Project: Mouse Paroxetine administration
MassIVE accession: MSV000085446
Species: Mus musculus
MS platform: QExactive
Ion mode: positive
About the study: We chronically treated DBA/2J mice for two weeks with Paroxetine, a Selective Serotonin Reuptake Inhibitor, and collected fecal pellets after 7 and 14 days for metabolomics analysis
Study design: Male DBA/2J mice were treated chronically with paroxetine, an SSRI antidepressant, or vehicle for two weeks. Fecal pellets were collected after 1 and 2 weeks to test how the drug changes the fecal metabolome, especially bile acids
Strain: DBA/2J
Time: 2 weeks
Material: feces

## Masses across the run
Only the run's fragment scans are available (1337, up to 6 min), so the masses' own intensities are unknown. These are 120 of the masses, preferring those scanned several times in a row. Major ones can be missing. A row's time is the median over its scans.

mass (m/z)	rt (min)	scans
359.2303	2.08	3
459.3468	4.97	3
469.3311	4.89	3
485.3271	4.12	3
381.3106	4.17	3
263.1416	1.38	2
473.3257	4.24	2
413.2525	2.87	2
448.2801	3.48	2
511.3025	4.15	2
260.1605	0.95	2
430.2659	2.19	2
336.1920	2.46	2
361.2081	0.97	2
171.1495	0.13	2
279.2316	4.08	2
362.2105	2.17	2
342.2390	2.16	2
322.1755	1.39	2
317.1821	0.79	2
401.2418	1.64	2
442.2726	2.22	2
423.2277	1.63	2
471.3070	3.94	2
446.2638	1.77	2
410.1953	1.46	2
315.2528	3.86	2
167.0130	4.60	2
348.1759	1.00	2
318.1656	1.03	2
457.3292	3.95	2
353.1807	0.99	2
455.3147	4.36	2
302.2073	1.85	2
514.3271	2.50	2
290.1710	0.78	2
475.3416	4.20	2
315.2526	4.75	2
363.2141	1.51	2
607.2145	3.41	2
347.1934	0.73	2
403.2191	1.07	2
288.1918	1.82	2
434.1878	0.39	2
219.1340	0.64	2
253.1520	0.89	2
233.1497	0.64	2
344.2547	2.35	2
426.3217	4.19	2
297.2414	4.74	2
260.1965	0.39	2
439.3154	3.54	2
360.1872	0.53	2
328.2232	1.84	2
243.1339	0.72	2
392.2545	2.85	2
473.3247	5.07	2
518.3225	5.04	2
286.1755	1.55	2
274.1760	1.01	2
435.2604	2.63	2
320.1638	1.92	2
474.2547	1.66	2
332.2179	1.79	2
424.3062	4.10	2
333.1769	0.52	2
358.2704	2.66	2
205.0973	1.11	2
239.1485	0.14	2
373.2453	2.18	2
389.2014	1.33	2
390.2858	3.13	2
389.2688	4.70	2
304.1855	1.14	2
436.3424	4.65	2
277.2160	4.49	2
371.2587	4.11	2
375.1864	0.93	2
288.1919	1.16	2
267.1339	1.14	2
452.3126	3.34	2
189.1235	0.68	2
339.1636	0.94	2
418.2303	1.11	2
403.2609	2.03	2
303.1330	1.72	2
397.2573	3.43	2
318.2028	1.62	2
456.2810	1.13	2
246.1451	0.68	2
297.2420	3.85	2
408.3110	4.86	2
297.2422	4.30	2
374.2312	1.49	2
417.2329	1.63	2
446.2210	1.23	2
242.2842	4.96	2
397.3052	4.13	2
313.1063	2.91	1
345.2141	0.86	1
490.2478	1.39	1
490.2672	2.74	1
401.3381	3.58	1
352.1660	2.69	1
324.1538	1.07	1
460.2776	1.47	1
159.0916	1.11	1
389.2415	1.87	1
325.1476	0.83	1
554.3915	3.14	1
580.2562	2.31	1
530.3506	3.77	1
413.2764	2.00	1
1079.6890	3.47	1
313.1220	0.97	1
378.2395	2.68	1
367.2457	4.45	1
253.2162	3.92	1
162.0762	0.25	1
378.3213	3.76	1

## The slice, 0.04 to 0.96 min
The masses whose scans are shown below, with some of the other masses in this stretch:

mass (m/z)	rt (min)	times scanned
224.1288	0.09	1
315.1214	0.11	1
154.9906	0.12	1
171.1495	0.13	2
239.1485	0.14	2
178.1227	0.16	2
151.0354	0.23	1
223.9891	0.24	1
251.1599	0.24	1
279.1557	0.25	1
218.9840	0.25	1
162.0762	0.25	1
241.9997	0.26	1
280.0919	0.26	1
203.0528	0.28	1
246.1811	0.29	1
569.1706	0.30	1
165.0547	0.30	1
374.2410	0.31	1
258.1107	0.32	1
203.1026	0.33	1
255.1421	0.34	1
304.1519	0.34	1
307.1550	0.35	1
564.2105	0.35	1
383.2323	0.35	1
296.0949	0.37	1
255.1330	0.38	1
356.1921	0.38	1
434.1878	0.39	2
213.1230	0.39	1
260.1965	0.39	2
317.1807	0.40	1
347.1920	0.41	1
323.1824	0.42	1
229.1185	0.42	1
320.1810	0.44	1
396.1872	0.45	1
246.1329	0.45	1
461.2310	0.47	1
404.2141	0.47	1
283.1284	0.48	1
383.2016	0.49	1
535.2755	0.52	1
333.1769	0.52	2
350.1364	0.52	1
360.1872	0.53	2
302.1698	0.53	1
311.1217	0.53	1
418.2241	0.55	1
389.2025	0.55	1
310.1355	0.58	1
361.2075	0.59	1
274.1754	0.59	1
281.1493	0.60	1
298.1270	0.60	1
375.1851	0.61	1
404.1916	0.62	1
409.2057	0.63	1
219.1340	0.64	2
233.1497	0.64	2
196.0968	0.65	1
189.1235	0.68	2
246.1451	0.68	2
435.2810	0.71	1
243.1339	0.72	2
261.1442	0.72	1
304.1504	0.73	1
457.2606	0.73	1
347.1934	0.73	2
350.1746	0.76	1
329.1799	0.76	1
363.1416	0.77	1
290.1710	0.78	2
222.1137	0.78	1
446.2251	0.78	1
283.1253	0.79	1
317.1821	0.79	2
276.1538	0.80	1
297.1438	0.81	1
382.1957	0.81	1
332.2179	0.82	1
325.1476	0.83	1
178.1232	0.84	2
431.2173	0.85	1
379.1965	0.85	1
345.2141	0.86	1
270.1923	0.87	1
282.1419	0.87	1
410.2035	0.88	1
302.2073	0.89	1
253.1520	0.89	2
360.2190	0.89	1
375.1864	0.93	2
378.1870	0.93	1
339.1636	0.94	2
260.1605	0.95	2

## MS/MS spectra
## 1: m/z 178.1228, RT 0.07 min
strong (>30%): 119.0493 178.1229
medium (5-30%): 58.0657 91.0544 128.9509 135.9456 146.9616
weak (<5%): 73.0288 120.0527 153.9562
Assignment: Assigned product ions: 119.0493 C8H7O+, 91.0544 C7H7+, 58.0657 C3H8N+. [M]+ of C11H16NO; a weak lead is trimethyl(phenacyl)azanium, C[N+](C)(C)CC(=O)c1ccccc1 or something close to it.
Structure candidates for C11H16NO [M]+, most likely first:
- trimethyl(phenacyl)azanium, C[N+](C)(C)CC(=O)c1ccccc1: 0.45
- none of these: 0.55

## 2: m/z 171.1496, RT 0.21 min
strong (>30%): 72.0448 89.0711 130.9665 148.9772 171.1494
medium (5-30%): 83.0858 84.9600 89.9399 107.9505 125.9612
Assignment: Assigned product ions: 89.0711 C3H9N2O+, 83.0858 C6H11+, 72.0448 C3H6NO+. Ion formula probably C9H19N2O+. Some main peaks are unassigned, so the spectrum may be mixed.

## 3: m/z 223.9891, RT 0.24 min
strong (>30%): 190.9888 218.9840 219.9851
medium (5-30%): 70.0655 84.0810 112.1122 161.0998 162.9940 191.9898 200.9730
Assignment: Reads as metal adduct ion.

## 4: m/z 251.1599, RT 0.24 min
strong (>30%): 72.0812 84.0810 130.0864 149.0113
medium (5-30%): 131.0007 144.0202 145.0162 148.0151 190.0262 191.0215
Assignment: Fragments: 84.0810 C5H10N+, 72.0812 C4H10N+. C10H23N2O5+; most likely C10H22N2O5 as [M+H]+. No structure assigned.

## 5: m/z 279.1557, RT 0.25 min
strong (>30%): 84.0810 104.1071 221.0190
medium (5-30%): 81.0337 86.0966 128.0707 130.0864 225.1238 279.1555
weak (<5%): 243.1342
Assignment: Fragment formulas: 225.1238 C11H17N2O3+, 130.0864 C6H12NO2+, 128.0707 C6H10NO2+, 104.1071 C5H14NO+, 86.0966 C5H12N+, 84.0810 C5H10N+. C11H23N2O6+; most likely C11H22N2O6 as [M+H]+. No structure assigned. Likely class: Carboxylic acids and derivatives.
Structure candidates for C11H22N2O6 [M+H]+, most likely first:
- NC(CCCCNCC(=O)C(O)C(O)CO)C(=O)O: 0.40
- NC(CCCCNCC1(O)OCC(O)C1O)C(=O)O: 0.23
- none of these: 0.37

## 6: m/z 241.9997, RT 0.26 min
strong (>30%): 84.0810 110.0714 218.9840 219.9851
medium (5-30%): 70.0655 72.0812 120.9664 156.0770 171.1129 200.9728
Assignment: Reads as inorganic or metal-containing ion. A better scan would help confirm this.

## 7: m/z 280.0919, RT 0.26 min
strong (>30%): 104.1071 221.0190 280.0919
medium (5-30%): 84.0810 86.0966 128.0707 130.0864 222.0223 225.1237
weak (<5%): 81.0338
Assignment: Assigned ions: 221.0190 C5H11NaO6P+, 104.1071 C5H14NO+, 86.0966 C5H12N+, 84.0810 C5H10N+. Glycero-3-phosphocholine, C[N+](C)(C)CCOP(=O)([O-])OCC(O)CO; C8H20NO6P, [M+Na]+. No standard was run. Likely class: Glycerophospholipids.
Structure candidates for C8H20NO6P [M+Na]+, most likely first:
- Glycero-3-phosphocholine, C[N+](C)(C)CCOP(=O)([O-])OCC(O)CO: 0.93
- none of these: 0.07

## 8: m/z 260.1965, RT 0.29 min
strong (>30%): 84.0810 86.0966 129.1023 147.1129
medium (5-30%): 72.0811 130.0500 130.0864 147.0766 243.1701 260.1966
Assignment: Assigned product ions: 147.1129 C6H15N2O2+, 86.0966 C5H12N+, 84.0810 C5H10N+. [M+H]+ of C12H25N3O3; a weak lead is H-Lys-Leu-OH, CC(C)CC(NC(=O)C(N)CCCCN)C(=O)O or something close to it. Likely class: Carboxylic acids and derivatives.

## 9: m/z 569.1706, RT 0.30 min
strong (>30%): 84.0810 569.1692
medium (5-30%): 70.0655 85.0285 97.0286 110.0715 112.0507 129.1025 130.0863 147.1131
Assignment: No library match. No formula scored well. Low-mass fragments fit 85.0285 C4H5O2+, 84.0810 C5H10N+, 70.0655 C4H8N+.

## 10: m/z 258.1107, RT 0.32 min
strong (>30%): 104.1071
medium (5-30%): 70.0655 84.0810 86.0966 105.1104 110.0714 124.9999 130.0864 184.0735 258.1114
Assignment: Comes out with scan 7, and the two masses fit one molecule, C8H20NO6P, as [M+Na]+ there and [M+H]+ here. Going by this scan only: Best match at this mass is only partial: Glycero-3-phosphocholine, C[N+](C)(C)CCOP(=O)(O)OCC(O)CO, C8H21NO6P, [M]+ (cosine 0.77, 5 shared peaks). Formula candidates: C8H21NO6P+, score 0.13. Low-mass fragments fit 104.1071 C5H14NO+, 86.0966 C5H12N+, 84.0810 C5H10N+, 70.0655 C4H8N+.

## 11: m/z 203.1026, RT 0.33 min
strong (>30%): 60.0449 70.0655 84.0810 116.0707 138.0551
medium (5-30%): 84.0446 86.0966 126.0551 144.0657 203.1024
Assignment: Peaks explained: 138.0551 C7H8NO2+, 126.0551 C6H8NO2+, 116.0707 C5H10NO2+, 84.0810 C5H10N+, 70.0655 C4H8N+, 60.0449 C2H6NO+. [M+H]+ of C8H14N2O4; a weak lead is Ser-Pro, NC(CO)C(=O)N1CCCC1C(=O)O or something close to it. Likely class: Carboxylic acids and derivatives.

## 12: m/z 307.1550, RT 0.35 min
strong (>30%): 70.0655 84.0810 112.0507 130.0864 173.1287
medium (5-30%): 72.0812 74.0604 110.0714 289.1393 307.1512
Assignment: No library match. No formula scored well. Low-mass fragments fit 84.0810 C5H10N+, 74.0604 C3H8NO+, 72.0812 C4H10N+, 70.0655 C4H8N+.

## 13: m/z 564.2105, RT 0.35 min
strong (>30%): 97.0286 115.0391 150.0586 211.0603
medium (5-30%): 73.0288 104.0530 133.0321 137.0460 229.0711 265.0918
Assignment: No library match. No formula scored well. Low-mass fragments fit 115.0391 C5H7O3+, 73.0288 C3H5O2+.

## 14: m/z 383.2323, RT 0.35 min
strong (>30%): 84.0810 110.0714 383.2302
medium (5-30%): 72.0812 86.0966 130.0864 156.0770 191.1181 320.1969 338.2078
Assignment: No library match. No formula scored well. Low-mass fragments fit 86.0966 C5H12N+, 84.0810 C5H10N+, 72.0812 C4H10N+.

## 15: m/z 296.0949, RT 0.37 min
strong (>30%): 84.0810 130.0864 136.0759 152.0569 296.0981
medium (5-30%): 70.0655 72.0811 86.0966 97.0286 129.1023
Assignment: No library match. No formula scored well. Low-mass fragments fit 86.0966 C5H12N+, 84.0810 C5H10N+, 72.0811 C4H10N+, 70.0655 C4H8N+.

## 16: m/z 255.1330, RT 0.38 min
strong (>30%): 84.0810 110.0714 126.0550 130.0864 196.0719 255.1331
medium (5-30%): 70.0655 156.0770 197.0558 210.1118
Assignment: Assigned ions: 126.0550 C6H8NO2+, 84.0810 C5H10N+. C12H19N2O4+; most likely C12H18N2O4 as [M+H]+. No structure assigned. Likely class: Carboxylic acids and derivatives.
Structure candidates for C12H18N2O4 [M+H]+, most likely first:
- Pyridosine, Cc1cc(=O)c(O)cn1CCCCC(N)C(=O)O: 0.17
- Furosine, NC(CCCCNCC(=O)c1ccco1)C(=O)O: 0.06
- none of these: 0.77

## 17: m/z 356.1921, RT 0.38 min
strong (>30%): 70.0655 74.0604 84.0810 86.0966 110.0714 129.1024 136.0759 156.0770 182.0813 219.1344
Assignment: Ion formula probably C14H30NO9+. This spectrum alone may not be enough to confirm it.

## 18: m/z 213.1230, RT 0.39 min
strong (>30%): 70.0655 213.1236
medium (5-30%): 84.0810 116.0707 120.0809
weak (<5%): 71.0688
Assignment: Likely Pro-Pro, O=C(O)C1CCCN1C(=O)C1CCCN1 or a close isomer (C10H16N2O3, [M+H]+). Likely class: Carboxylic acids and derivatives.

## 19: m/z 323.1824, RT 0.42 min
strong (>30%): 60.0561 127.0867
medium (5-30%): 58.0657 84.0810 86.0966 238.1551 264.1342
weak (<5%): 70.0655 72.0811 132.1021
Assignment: Peaks explained: 264.1342 C13H18N3O3+, 127.0867 C6H11N2O+, 86.0966 C5H12N+, 84.0810 C5H10N+. Ion formula probably C14H23N6O3+.

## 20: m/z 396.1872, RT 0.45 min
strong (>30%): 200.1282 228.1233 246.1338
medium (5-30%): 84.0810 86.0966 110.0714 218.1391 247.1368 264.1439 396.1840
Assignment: C15H27N5NaO6+; most likely C15H27N5O6 as [M+Na]+. No structure assigned. Likely class: Polypeptides. Another ion of the same compound would help confirm this.

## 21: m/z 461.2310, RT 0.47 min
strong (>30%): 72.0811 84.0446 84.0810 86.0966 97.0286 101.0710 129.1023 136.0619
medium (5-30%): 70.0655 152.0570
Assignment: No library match. No formula scored well. Low-mass fragments fit 101.0710 C4H9N2O+, 86.0966 C5H12N+, 84.0810 C5H10N+, 84.0446 C4H6NO+, 72.0811 C4H10N+.

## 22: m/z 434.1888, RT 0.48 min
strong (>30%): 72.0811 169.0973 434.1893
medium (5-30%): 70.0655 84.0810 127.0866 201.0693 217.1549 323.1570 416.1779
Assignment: C17H32N5O4S2+; most likely C17H31N5O4S2 as [M+H]+. No structure assigned. Likely class: Carboxylic acids and derivatives.

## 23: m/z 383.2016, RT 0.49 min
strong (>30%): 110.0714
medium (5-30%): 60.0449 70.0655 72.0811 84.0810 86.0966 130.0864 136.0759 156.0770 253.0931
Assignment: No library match. No formula scored well. Low-mass fragments fit 86.0966 C5H12N+, 84.0810 C5H10N+, 72.0811 C4H10N+, 70.0655 C4H8N+, 60.0449 C2H6NO+.

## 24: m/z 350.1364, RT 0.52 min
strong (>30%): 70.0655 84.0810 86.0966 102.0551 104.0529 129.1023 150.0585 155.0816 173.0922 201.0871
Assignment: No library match. No formula scored well. Low-mass fragments fit 102.0551 C4H8NO2+, 86.0966 C5H12N+, 84.0810 C5H10N+, 70.0655 C4H8N+.

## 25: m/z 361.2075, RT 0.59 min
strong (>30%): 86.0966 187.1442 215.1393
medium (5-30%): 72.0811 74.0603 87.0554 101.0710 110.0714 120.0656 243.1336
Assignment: Assigned product ions: 243.1336 C11H19N2O4+, 215.1393 C10H19N2O3+, 187.1442 C9H19N2O2+, 87.0554 C3H7N2O+, 86.0966 C5H12N+, 72.0811 C4H10N+. [M+H]+ of C15H28N4O6; a weak lead is Leu-Gln-Thr, CC(C)CC(N)C(=O)NC(CCC(N)=O)C(=O)NC(C(=O)O)C(C)O or something close to it.
Structure candidates for C15H28N4O6 [M+H]+, most likely first:
- Leu-Gln-Thr, CC(C)CC(N)C(=O)NC(CCC(N)=O)C(=O)NC(C(=O)O)C(C)O: 0.33
- Leu-Thr-Gln, CC(C)CC(N)C(=O)NC(C(=O)NC(CCC(N)=O)C(=O)O)C(C)O: 0.05
- Ile-Gln-Thr, CCC(C)C(N)C(=O)NC(CCC(N)=O)C(=O)NC(C(=O)O)C(C)O: 0.05
- none of these: 0.57

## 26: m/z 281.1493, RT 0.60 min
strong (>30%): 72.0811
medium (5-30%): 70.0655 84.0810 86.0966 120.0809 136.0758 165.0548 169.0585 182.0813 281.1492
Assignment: Fragments: 182.0813 C9H12NO3+, 136.0758 C8H10NO+, 72.0811 C4H10N+. Likely Val-Tyr, CC(C)C(N)C(=O)NC(Cc1ccc(O)cc1)C(=O)O or a close isomer (C14H20N2O4, [M+H]+). Likely class: Carboxylic acids and derivatives.

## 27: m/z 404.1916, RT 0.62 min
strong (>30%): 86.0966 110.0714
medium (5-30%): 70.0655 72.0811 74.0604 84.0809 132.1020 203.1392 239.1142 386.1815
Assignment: Fragment formulas: 110.0714 C5H8N3+, 86.0966 C5H12N+, 72.0811 C4H10N+. [M+H]+ of C19H25N5O5; a weak lead is CC(O)C(NC(=O)C(N)Cc1cnc[nH]1)C(=O)NC(Cc1ccccc1)C(=O)O or something close to it. Likely class: Polypeptides.

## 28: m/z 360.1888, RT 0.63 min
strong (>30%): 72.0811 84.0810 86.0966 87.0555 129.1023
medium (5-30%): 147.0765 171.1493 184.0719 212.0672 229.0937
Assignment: Peaks explained: 87.0555 C3H7N2O+, 86.0966 C5H12N+, 84.0810 C5H10N+, 72.0811 C4H10N+. [M+H]+ of C14H25N5O6; a weak lead is Asn-Asn-Ile, CCC(C)C(NC(=O)C(CC(N)=O)NC(=O)C(N)CC(N)=O)C(=O)O or something close to it. Likely class: Polypeptides.
Structure candidates for C14H25N5O6 [M+H]+, most likely first:
- Asn-Asn-Ile, CCC(C)C(NC(=O)C(CC(N)=O)NC(=O)C(N)CC(N)=O)C(=O)O: 0.21
- Asn-Asn-Leu, CC(C)CC(NC(=O)C(CC(N)=O)NC(=O)C(N)CC(N)=O)C(=O)O: 0.06
- none of these: 0.73

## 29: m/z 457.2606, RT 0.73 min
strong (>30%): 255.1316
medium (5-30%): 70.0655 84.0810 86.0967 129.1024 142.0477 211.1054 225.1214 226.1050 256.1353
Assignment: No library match. No formula scored well. Low-mass fragments fit 86.0967 C5H12N+, 84.0810 C5H10N+, 70.0655 C4H8N+.

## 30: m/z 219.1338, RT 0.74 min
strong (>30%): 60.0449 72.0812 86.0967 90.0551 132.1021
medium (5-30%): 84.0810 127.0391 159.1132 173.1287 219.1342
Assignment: Peaks explained: 132.1021 C6H14NO2+, 90.0551 C3H8NO2+, 86.0967 C5H12N+, 60.0449 C2H6NO+. [M+H]+ of C9H18N2O4; a weak lead is Serylleucine, CC(C)CC(NC(=O)C(N)CO)C(=O)O or something close to it. Likely class: Carboxylic acids and derivatives.
Structure candidates for C9H18N2O4 [M+H]+, most likely first:
- Serylleucine, CC(C)CC(NC(=O)C(N)CO)C(=O)O: 0.19
- Ser-Ile, CCC(C)C(NC(=O)C(N)CO)C(=O)O: 0.19
- none of these: 0.62

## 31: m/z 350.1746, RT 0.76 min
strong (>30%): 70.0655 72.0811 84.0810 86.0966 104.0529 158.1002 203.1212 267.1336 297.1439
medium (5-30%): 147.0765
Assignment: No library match. Formula candidates: C14H28N3O5S+, score 0.12. Low-mass fragments fit 147.0765 C5H11N2O3+, 86.0966 C5H12N+, 84.0810 C5H10N+, 72.0811 C4H10N+, 70.0655 C4H8N+.

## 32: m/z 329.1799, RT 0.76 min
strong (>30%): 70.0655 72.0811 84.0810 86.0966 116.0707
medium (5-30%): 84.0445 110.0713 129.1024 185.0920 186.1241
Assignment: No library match. No formula scored well. Low-mass fragments fit 116.0707 C5H10NO2+, 86.0966 C5H12N+, 84.0810 C5H10N+, 72.0811 C4H10N+, 70.0655 C4H8N+.

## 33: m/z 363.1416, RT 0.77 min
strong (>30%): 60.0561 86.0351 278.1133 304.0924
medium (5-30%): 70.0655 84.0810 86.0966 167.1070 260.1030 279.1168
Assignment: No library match. No formula scored well. Low-mass fragments fit 86.0966 C5H12N+, 84.0810 C5H10N+, 70.0655 C4H8N+.

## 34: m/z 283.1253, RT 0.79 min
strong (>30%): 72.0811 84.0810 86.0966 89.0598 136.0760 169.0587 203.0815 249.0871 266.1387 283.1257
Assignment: Assigned product ions: 86.0966 C5H12N+, 84.0810 C5H10N+. C11H20N2NaO5+; most likely C11H20N2O5 as [M+Na]+. No structure assigned. Likely class: Carboxylic acids and derivatives.

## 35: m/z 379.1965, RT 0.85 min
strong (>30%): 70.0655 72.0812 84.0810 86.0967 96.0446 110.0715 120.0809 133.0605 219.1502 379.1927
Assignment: Fragment formulas: 72.0812 C4H10N+, 70.0655 C4H8N+. [M+H]+ of C18H26N4O5; a weak lead is Val-Phe-Asn, CC(C)C(N)C(=O)NC(Cc1ccccc1)C(=O)NC(CC(N)=O)C(=O)O or something close to it. Likely class: Polypeptides.
Structure candidates for C18H26N4O5 [M+H]+, most likely first:
- Val-Phe-Asn, CC(C)C(N)C(=O)NC(Cc1ccccc1)C(=O)NC(CC(N)=O)C(=O)O: 0.41
- Phe-Val-Asn, CC(C)C(NC(=O)C(N)Cc1ccccc1)C(=O)NC(CC(N)=O)C(=O)O: 0.11
- none of these: 0.48

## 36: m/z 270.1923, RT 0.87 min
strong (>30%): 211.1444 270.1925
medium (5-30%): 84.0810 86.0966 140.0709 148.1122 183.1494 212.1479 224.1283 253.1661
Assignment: Peaks explained: 253.1661 C12H21N4O2+, 211.1444 C11H19N2O2+, 183.1494 C10H19N2O+, 148.1122 C10H14N+, 86.0966 C5H12N+, 84.0810 C5H10N+. [M+H]+ of C12H23N5O2; a weak lead is cyclo(L-Leu-Arg), CC(C)CC1NC(=O)C(CCCNC(=N)N)NC1=O or something close to it. Likely class: Carboxylic acids and derivatives.
Structure candidates for C12H23N5O2 [M+H]+, most likely first:
- cyclo(L-Leu-Arg), CC(C)CC1NC(=O)C(CCCNC(=N)N)NC1=O: 0.36
- CCC(C)C1NC(=O)C(CCCNC(=N)N)NC1=O (in silico): 0.08
- none of these: 0.56

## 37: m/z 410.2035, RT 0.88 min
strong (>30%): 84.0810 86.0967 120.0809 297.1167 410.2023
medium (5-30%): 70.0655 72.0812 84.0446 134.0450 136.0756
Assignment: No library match. No formula scored well. Losses from the precursor: C12H20O10 to 86.0967. Low-mass fragments fit 86.0967 C5H12N+, 84.0810 C5H10N+, 84.0446 C4H6NO+, 72.0812 C4H10N+, 70.0655 C4H8N+.

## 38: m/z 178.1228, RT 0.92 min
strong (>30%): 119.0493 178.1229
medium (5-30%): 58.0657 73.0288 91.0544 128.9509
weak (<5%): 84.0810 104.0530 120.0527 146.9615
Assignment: Assigned ions: 119.0493 C8H7O+, 91.0544 C7H7+, 58.0657 C3H8N+. Tentatively trimethyl(phenacyl)azanium, C[N+](C)(C)CC(=O)c1ccccc1 (C11H16NO, [M]+).
Structure candidates for C11H16NO [M]+, most likely first:
- trimethyl(phenacyl)azanium, C[N+](C)(C)CC(=O)c1ccccc1: 0.54
- none of these: 0.46

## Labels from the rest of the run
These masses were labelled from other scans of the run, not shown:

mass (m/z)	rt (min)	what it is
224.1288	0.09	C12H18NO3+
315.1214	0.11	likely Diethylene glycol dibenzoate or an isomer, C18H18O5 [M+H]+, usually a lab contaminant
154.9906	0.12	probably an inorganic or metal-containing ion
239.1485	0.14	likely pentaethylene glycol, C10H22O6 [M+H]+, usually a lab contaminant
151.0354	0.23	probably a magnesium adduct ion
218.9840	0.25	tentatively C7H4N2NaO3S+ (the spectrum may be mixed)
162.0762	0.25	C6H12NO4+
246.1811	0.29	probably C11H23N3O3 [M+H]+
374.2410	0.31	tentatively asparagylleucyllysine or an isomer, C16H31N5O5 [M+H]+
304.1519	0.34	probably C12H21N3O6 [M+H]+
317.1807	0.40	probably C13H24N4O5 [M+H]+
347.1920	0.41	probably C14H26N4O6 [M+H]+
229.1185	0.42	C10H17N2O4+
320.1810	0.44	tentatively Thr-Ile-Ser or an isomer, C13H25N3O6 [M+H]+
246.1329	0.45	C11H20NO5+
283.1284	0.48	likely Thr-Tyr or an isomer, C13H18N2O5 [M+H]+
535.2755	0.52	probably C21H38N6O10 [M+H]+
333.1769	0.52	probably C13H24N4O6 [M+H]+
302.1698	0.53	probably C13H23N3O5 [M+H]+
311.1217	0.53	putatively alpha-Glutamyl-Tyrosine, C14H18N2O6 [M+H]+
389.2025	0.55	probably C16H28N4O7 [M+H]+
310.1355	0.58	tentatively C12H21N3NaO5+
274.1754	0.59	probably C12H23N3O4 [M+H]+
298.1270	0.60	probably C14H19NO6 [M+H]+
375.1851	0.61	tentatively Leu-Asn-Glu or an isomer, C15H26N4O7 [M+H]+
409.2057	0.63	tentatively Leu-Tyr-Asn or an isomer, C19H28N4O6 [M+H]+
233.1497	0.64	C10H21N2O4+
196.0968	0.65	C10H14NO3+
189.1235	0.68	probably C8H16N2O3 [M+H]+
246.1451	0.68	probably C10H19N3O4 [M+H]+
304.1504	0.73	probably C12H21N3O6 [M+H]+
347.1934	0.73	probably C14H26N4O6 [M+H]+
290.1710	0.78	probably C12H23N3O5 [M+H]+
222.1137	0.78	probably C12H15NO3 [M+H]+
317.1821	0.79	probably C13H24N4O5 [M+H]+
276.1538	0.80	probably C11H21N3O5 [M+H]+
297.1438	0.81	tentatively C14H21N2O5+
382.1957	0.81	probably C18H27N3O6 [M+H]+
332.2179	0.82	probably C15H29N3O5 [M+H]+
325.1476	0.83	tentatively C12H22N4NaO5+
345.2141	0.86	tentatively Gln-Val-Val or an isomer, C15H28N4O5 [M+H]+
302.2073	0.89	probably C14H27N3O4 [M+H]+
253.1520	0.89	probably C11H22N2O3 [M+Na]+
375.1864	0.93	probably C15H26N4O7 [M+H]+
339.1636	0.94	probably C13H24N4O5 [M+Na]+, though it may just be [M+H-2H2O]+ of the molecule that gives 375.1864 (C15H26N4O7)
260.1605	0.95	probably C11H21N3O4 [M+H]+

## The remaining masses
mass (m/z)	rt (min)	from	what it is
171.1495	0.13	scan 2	tentatively C9H19N2O+ (the spectrum may be mixed)
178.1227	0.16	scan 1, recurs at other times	tentatively trimethyl(phenacyl)azanium or an isomer, C11H16NO [M]+ (perhaps background, or a peak's tail)
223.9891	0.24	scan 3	probably a metal adduct ion
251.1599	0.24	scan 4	probably C10H22N2O5 [M+H]+
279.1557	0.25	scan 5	probably C11H22N2O6 [M+H]+
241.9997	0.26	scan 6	probably an inorganic or metal-containing ion
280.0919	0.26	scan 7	Glycero-3-phosphocholine, C8H20NO6P [M+Na]+
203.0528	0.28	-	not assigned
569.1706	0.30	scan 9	not assigned
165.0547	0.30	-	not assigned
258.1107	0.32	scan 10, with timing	probably [M+H]+ of the molecule that gives 280.0919 (Glycero-3-phosphocholine)
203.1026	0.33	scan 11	tentatively Ser-Pro or an isomer, C8H14N2O4 [M+H]+
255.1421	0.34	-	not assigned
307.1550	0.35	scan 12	not assigned
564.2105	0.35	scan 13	not assigned
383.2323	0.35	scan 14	not assigned
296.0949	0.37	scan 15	not assigned
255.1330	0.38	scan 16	probably C12H18N2O4 [M+H]+
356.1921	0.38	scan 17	tentatively C14H30NO9+
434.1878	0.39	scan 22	probably C17H31N5O4S2 [M+H]+
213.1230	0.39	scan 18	likely Pro-Pro or an isomer, C10H16N2O3 [M+H]+
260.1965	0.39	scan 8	tentatively H-Lys-Leu-OH or an isomer, C12H25N3O3 [M+H]+
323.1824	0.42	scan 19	tentatively C14H23N6O3+
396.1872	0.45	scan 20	probably C15H27N5O6 [M+Na]+
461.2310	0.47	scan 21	not assigned
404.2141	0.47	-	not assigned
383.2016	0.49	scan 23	not assigned
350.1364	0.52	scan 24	not assigned
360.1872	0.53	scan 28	tentatively Asn-Asn-Ile or an isomer, C14H25N5O6 [M+H]+
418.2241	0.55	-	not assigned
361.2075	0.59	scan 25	tentatively Leu-Gln-Thr or an isomer, C15H28N4O6 [M+H]+
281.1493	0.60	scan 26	likely Val-Tyr or an isomer, C14H20N2O4 [M+H]+
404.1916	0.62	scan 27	tentatively CC(O)C(NC(=O)C(N)Cc1cnc[nH]1)C(=O)NC(Cc1ccccc1)C(=O)O or an isomer, C19H25N5O5 [M+H]+
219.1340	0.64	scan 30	tentatively Serylleucine or an isomer, C9H18N2O4 [M+H]+
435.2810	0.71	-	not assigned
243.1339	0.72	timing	probably [M+H-H2O]+ of the molecule that gives 283.1253 (C11H20N2O5)
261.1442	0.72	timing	probably [M+H]+ of the molecule that gives 283.1253 (C11H20N2O5)
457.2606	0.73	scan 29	not assigned
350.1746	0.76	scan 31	not assigned
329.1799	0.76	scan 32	not assigned
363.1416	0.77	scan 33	not assigned
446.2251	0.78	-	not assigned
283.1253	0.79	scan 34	probably C11H20N2O5 [M+Na]+
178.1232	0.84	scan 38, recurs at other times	tentatively trimethyl(phenacyl)azanium, C11H16NO [M]+ (perhaps background, or a peak's tail)
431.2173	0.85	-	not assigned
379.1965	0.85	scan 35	tentatively Val-Phe-Asn or an isomer, C18H26N4O5 [M+H]+
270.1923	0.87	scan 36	tentatively cyclo(L-Leu-Arg) or an isomer, C12H23N5O2 [M+H]+
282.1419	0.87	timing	probably [M+Na]+ of the molecule that gives 260.1605 (C11H21N3O4)
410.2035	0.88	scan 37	not assigned
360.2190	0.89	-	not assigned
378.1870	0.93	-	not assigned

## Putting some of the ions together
- At 0.26 min, 2 masses probably come from one molecule, Glycero-3-phosphocholine (C8H20NO6P): 280.0919 [M+Na]+ and 258.1107 [M+H]+.
- At 0.79 min, 3 masses probably come from one molecule, C11H20N2O5: 283.1253 [M+Na]+, 261.1442 [M+H]+ and 243.1339 [M+H-H2O]+.
- At 0.95 min, 2 masses probably come from one molecule, C11H21N3O4: 260.1605 [M+H]+ and 282.1419 [M+Na]+.